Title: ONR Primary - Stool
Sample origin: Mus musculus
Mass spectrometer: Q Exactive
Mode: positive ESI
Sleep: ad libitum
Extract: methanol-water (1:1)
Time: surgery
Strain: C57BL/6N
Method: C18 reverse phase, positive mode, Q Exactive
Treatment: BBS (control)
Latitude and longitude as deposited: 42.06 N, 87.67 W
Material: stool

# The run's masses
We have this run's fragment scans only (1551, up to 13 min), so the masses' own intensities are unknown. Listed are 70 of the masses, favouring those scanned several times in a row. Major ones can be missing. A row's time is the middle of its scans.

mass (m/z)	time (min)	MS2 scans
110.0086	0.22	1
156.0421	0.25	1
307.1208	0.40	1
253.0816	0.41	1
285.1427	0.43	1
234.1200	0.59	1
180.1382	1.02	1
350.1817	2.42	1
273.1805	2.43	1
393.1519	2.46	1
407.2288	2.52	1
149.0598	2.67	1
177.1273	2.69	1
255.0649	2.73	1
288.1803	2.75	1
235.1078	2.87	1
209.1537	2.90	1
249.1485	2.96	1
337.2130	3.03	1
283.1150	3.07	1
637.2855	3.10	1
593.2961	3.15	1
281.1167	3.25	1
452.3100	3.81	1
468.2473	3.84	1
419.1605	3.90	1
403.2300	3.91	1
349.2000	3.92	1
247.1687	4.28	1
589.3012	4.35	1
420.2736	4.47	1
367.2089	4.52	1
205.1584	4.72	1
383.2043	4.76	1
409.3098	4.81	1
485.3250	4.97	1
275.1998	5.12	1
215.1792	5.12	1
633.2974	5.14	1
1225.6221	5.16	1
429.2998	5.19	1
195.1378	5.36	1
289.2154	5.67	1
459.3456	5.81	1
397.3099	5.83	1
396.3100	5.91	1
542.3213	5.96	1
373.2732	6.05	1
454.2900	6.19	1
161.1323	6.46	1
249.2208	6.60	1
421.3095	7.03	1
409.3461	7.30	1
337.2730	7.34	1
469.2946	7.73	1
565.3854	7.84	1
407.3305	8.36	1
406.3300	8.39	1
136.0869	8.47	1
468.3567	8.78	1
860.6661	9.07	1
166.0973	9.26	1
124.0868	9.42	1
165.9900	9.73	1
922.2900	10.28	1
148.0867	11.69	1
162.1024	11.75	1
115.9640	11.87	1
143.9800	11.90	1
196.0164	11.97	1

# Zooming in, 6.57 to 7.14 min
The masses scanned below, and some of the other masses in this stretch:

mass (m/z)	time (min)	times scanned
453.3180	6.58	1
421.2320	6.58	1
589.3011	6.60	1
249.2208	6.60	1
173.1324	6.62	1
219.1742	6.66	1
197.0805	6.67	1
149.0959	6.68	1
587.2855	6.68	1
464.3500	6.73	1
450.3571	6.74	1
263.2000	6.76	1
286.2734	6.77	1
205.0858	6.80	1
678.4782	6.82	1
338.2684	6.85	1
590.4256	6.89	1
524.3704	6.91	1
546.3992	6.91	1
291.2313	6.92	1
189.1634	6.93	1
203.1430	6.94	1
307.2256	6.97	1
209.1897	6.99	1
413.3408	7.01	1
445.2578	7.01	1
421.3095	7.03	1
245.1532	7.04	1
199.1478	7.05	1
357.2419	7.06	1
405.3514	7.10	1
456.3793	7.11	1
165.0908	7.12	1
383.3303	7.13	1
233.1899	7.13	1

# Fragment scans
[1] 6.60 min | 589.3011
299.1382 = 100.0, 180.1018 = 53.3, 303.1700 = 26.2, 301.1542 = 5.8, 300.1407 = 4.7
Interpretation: The ion is C33H41N4O6+.
Peaks:
- 180.1018 C10H14NO2+
- 299.1382 C17H19N2O3+
- 301.1542 C17H21N2O3+
- 303.1700 C17H23N2O3+

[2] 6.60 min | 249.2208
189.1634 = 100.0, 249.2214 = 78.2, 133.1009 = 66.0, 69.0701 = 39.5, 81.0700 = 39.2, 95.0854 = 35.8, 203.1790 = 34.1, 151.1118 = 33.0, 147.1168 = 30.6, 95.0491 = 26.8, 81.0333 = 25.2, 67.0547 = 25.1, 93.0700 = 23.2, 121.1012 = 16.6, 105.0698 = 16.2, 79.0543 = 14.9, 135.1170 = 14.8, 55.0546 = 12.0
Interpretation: The ion is C17H29O+.
Peaks:
- 55.0546 C4H7+
- 67.0547 C5H7+
- 69.0701 C5H9+
- 79.0543 C6H7+
- 81.0333 C5H5O+
- 81.0700 C6H9+
- 93.0700 C7H9+
- 95.0491 C6H7O+
- 95.0854 C7H11+
- 105.0698 C8H9+
- 121.1012 C9H13+
- 133.1009 C10H13+
- 135.1170 C10H15+
- 147.1168 C11H15+
- 151.1118 C10H15O+ (C7H14 lost)
- 189.1634 C14H21+ (C3H8O lost)
- 203.1790 C15H23+ (C2H6O lost)
- 249.2214 C17H29O+ precursor

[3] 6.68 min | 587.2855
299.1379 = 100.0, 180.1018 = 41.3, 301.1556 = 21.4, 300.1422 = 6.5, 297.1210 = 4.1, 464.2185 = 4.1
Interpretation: Likely formula C33H38N4O6 ([M+H]+, ion C33H39N4O6+).
Structure candidates for C33H38N4O6 [M+H]+, most likely first:
- C=CC1=C(C)C(=Cc2[nH]c(Cc3[nH]c(CC4NC(=O)C(C)=C4C=C)c(C)c3CCC(=O)O)c(CCC(=O)O)c2C)NC1=O (0.44)
- something else (0.56)
Peaks:
- 180.1018 C10H14NO2+
- 299.1379 C17H19N2O3+
- 301.1556 C17H21N2O3+
- 464.2185 C26H30N3O5+

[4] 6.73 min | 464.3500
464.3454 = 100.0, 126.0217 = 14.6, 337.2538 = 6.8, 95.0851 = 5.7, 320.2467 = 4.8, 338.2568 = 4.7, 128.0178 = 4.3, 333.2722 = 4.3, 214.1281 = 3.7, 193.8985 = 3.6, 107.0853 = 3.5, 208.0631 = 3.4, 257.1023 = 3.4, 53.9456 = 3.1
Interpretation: Low-mass fragments fit 107.0853 C8H11+, 95.0851 C7H11+.

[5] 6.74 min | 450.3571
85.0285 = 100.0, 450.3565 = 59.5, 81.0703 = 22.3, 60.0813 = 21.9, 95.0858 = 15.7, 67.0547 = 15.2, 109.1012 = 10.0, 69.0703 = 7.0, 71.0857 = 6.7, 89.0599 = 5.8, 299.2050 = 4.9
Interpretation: The ion is C27H48NO4+.
Peaks:
- 60.0813 C3H10N+
- 67.0547 C5H7+
- 69.0703 C5H9+
- 71.0857 C5H11+
- 81.0703 C6H9+
- 85.0285 C4H5O2+
- 95.0858 C7H11+
- 109.1012 C8H13+
- 450.3565 C27H48NO4+ precursor

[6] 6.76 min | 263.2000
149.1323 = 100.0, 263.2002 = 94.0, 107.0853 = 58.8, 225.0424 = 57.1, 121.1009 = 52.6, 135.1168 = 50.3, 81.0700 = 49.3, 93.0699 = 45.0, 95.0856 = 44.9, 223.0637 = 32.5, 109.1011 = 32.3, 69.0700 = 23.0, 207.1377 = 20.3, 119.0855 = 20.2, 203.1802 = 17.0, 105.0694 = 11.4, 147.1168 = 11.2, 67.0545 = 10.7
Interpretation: The ion is C17H27O2+.
Peaks:
- 67.0545 C5H7+
- 69.0700 C5H9+
- 81.0700 C6H9+
- 93.0699 C7H9+
- 95.0856 C7H11+
- 105.0694 C8H9+
- 107.0853 C8H11+
- 109.1011 C8H13+
- 119.0855 C9H11+
- 121.1009 C9H13+
- 135.1168 C10H15+
- 147.1168 C11H15+
- 149.1323 C11H17+
- 203.1802 C15H23+ (C2H4O2 lost)
- 207.1377 C13H19O2+ (C4H8 lost)
- 263.2002 C17H27O2+ precursor

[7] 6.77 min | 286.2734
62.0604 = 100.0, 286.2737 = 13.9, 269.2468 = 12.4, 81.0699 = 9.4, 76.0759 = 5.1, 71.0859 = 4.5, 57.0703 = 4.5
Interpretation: Neutral formula C17H35NO2 ([M+H]+); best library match Pentadecanoyl Ethanolamide, SMILES CCCCCCCCCCCCCCC(=O)NCCO. Chain isomers are possible.
Peaks:
- 57.0703 C4H9+
- 62.0604 C2H8NO+
- 71.0859 C5H11+
- 81.0699 C6H9+
- 269.2468 C17H33O2+ (NH3 lost)
- 286.2737 C17H36NO2+ precursor

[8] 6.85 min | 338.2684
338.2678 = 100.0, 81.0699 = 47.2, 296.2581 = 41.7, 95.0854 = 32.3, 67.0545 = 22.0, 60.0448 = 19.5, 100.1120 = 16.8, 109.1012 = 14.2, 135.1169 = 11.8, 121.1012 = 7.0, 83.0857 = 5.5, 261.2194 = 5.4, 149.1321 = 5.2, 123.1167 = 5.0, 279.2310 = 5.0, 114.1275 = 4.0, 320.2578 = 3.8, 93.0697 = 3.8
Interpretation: The ion is C20H36NO3+.
Peaks:
- 60.0448 C2H6NO+
- 67.0545 C5H7+
- 81.0699 C6H9+
- 83.0857 C6H11+
- 93.0697 C7H9+
- 95.0854 C7H11+
- 100.1120 C6H14N+
- 109.1012 C8H13+
- 114.1275 C7H16N+
- 121.1012 C9H13+
- 123.1167 C9H15+
- 135.1169 C10H15+
- 149.1321 C11H17+
- 279.2310 C18H31O2+ (C2H5NO lost)
- 296.2581 C18H34NO2+ (C2H2O lost)
- 320.2578 C20H34NO2+ (H2O lost)
- 338.2678 C20H36NO3+ precursor

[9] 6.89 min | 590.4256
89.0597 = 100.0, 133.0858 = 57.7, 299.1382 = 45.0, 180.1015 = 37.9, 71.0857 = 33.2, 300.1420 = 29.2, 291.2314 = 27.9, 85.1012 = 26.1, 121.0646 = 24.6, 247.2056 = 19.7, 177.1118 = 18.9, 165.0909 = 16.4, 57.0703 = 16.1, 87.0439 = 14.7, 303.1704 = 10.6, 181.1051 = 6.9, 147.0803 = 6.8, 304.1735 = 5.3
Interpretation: The ion is C31H60NO9+. Likely class: Phenol ethers.
Peaks:
- 57.0703 C4H9+
- 71.0857 C5H11+
- 85.1012 C6H13+
- 87.0439 C4H7O2+
- 121.0646 C8H9O+
- 147.0803 C10H11O+
- 165.0909 C10H13O2+
- 180.1015 C10H14NO2+
- 247.2056 C17H27O+
- 291.2314 C19H31O2+

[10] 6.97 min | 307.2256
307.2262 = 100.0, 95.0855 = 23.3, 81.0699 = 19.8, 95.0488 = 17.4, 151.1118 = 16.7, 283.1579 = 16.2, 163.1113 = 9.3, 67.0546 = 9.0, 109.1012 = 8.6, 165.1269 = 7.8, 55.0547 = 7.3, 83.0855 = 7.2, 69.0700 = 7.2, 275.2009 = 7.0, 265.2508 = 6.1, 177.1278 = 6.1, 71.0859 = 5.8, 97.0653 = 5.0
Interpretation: Ion formula probably C19H31O3+.
Peaks:
- 55.0547 C4H7+
- 67.0546 C5H7+
- 69.0700 C5H9+
- 71.0859 C5H11+
- 81.0699 C6H9+
- 83.0855 C6H11+
- 95.0488 C6H7O+
- 95.0855 C7H11+
- 97.0653 C6H9O+
- 109.1012 C8H13+
- 151.1118 C10H15O+
- 163.1113 C11H15O+
- 165.1269 C11H17O+
- 177.1278 C12H17O+
- 275.2009 C18H27O2+ (CH4O lost)
- 307.2262 C19H31O3+ precursor

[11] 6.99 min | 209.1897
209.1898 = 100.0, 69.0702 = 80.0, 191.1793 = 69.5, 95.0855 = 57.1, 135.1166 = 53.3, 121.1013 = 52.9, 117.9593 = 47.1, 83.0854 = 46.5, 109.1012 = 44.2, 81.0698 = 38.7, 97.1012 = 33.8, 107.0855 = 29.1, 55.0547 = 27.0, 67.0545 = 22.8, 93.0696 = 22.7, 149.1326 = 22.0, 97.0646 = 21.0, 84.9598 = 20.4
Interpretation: The ion is C14H25O+.
Peaks:
- 55.0547 C4H7+
- 67.0545 C5H7+
- 69.0702 C5H9+
- 81.0698 C6H9+
- 83.0854 C6H11+
- 93.0696 C7H9+
- 95.0855 C7H11+
- 97.0646 C6H9O+
- 97.1012 C7H13+
- 107.0855 C8H11+
- 109.1012 C8H13+
- 121.1013 C9H13+ (C5H12O lost)
- 135.1166 C10H15+ (C4H10O lost)
- 149.1326 C11H17+ (C3H8O lost)
- 191.1793 C14H23+ (H2O lost)
- 209.1898 C14H25O+ precursor

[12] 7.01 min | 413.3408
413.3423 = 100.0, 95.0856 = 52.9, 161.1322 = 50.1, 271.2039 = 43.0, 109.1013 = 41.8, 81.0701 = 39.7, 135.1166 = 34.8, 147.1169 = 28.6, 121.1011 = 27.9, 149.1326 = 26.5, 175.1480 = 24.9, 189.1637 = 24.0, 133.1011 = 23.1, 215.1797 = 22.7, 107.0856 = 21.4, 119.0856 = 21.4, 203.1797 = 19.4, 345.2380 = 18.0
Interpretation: The ion is C28H45O2+. Likely class: Steroids and steroid derivatives.
Peaks:
- 81.0701 C6H9+
- 95.0856 C7H11+
- 107.0856 C8H11+
- 109.1013 C8H13+
- 119.0856 C9H11+
- 121.1011 C9H13+
- 133.1011 C10H13+
- 135.1166 C10H15+
- 147.1169 C11H15+
- 149.1326 C11H17+
- 161.1322 C12H17+
- 175.1480 C13H19+
- 189.1637 C14H21+
- 203.1797 C15H23+
- 215.1797 C16H23+
- 413.3423 C28H45O2+ precursor

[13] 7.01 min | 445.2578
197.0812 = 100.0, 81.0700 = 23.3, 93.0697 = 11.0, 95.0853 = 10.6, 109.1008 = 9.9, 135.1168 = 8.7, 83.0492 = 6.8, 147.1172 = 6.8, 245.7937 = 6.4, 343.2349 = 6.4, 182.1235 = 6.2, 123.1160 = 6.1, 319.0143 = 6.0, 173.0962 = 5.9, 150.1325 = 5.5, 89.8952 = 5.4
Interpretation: The ion is C26H37O6+.
Peaks:
- 81.0700 C6H9+
- 83.0492 C5H7O+
- 93.0697 C7H9+
- 95.0853 C7H11+
- 109.1008 C8H13+
- 123.1160 C9H15+
- 135.1168 C10H15+
- 147.1172 C11H15+
- 173.0962 C12H13O+
- 197.0812 C10H13O4+

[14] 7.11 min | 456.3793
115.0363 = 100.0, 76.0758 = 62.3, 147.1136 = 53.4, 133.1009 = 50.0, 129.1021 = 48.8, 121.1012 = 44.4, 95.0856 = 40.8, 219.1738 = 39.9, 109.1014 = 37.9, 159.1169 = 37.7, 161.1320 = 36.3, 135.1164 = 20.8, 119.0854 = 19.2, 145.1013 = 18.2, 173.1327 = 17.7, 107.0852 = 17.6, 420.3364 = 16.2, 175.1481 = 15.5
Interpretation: Low-mass fragments fit 173.1327 C13H17+, 161.1320 C12H17+, 159.1169 C12H15+, 145.1013 C11H13+, 135.1164 C10H15+, 133.1009 C10H13+, 129.1021 C6H13N2O+, 121.1012 C9H13+, 119.0854 C9H11+, 109.1014 C8H13+, 107.0852 C8H11+, 95.0856 C7H11+, 76.0758 C3H10NO+.

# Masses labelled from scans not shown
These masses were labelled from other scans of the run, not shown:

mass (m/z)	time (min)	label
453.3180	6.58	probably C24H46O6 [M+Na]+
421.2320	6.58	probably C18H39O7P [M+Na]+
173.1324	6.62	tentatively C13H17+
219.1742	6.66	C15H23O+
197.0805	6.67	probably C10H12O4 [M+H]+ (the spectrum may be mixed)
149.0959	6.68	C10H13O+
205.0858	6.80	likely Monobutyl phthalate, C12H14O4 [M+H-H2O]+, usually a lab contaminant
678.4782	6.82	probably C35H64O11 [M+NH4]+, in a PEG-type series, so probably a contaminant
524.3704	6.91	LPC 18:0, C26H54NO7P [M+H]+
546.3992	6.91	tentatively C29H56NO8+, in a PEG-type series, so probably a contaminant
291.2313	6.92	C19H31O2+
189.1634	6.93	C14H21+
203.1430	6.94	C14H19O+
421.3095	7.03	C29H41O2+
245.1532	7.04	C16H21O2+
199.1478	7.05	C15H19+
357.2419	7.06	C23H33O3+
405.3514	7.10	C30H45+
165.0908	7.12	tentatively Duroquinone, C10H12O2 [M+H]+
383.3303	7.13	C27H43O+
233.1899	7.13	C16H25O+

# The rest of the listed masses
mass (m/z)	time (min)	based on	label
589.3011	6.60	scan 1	C33H41N4O6+
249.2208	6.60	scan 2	C17H29O+
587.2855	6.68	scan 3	probably C33H38N4O6 [M+H]+
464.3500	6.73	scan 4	unknown
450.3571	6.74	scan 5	C27H48NO4+
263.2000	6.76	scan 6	C17H27O2+
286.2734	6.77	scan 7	putatively Pentadecanoyl Ethanolamide or an isomer, C17H35NO2 [M+H]+
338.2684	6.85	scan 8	C20H36NO3+
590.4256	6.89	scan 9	C31H60NO9+, in a PEG-type series, so probably a contaminant
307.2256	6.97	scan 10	tentatively C19H31O3+
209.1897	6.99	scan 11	C14H25O+
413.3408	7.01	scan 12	C28H45O2+
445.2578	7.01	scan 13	C26H37O6+
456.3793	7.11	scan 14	unknown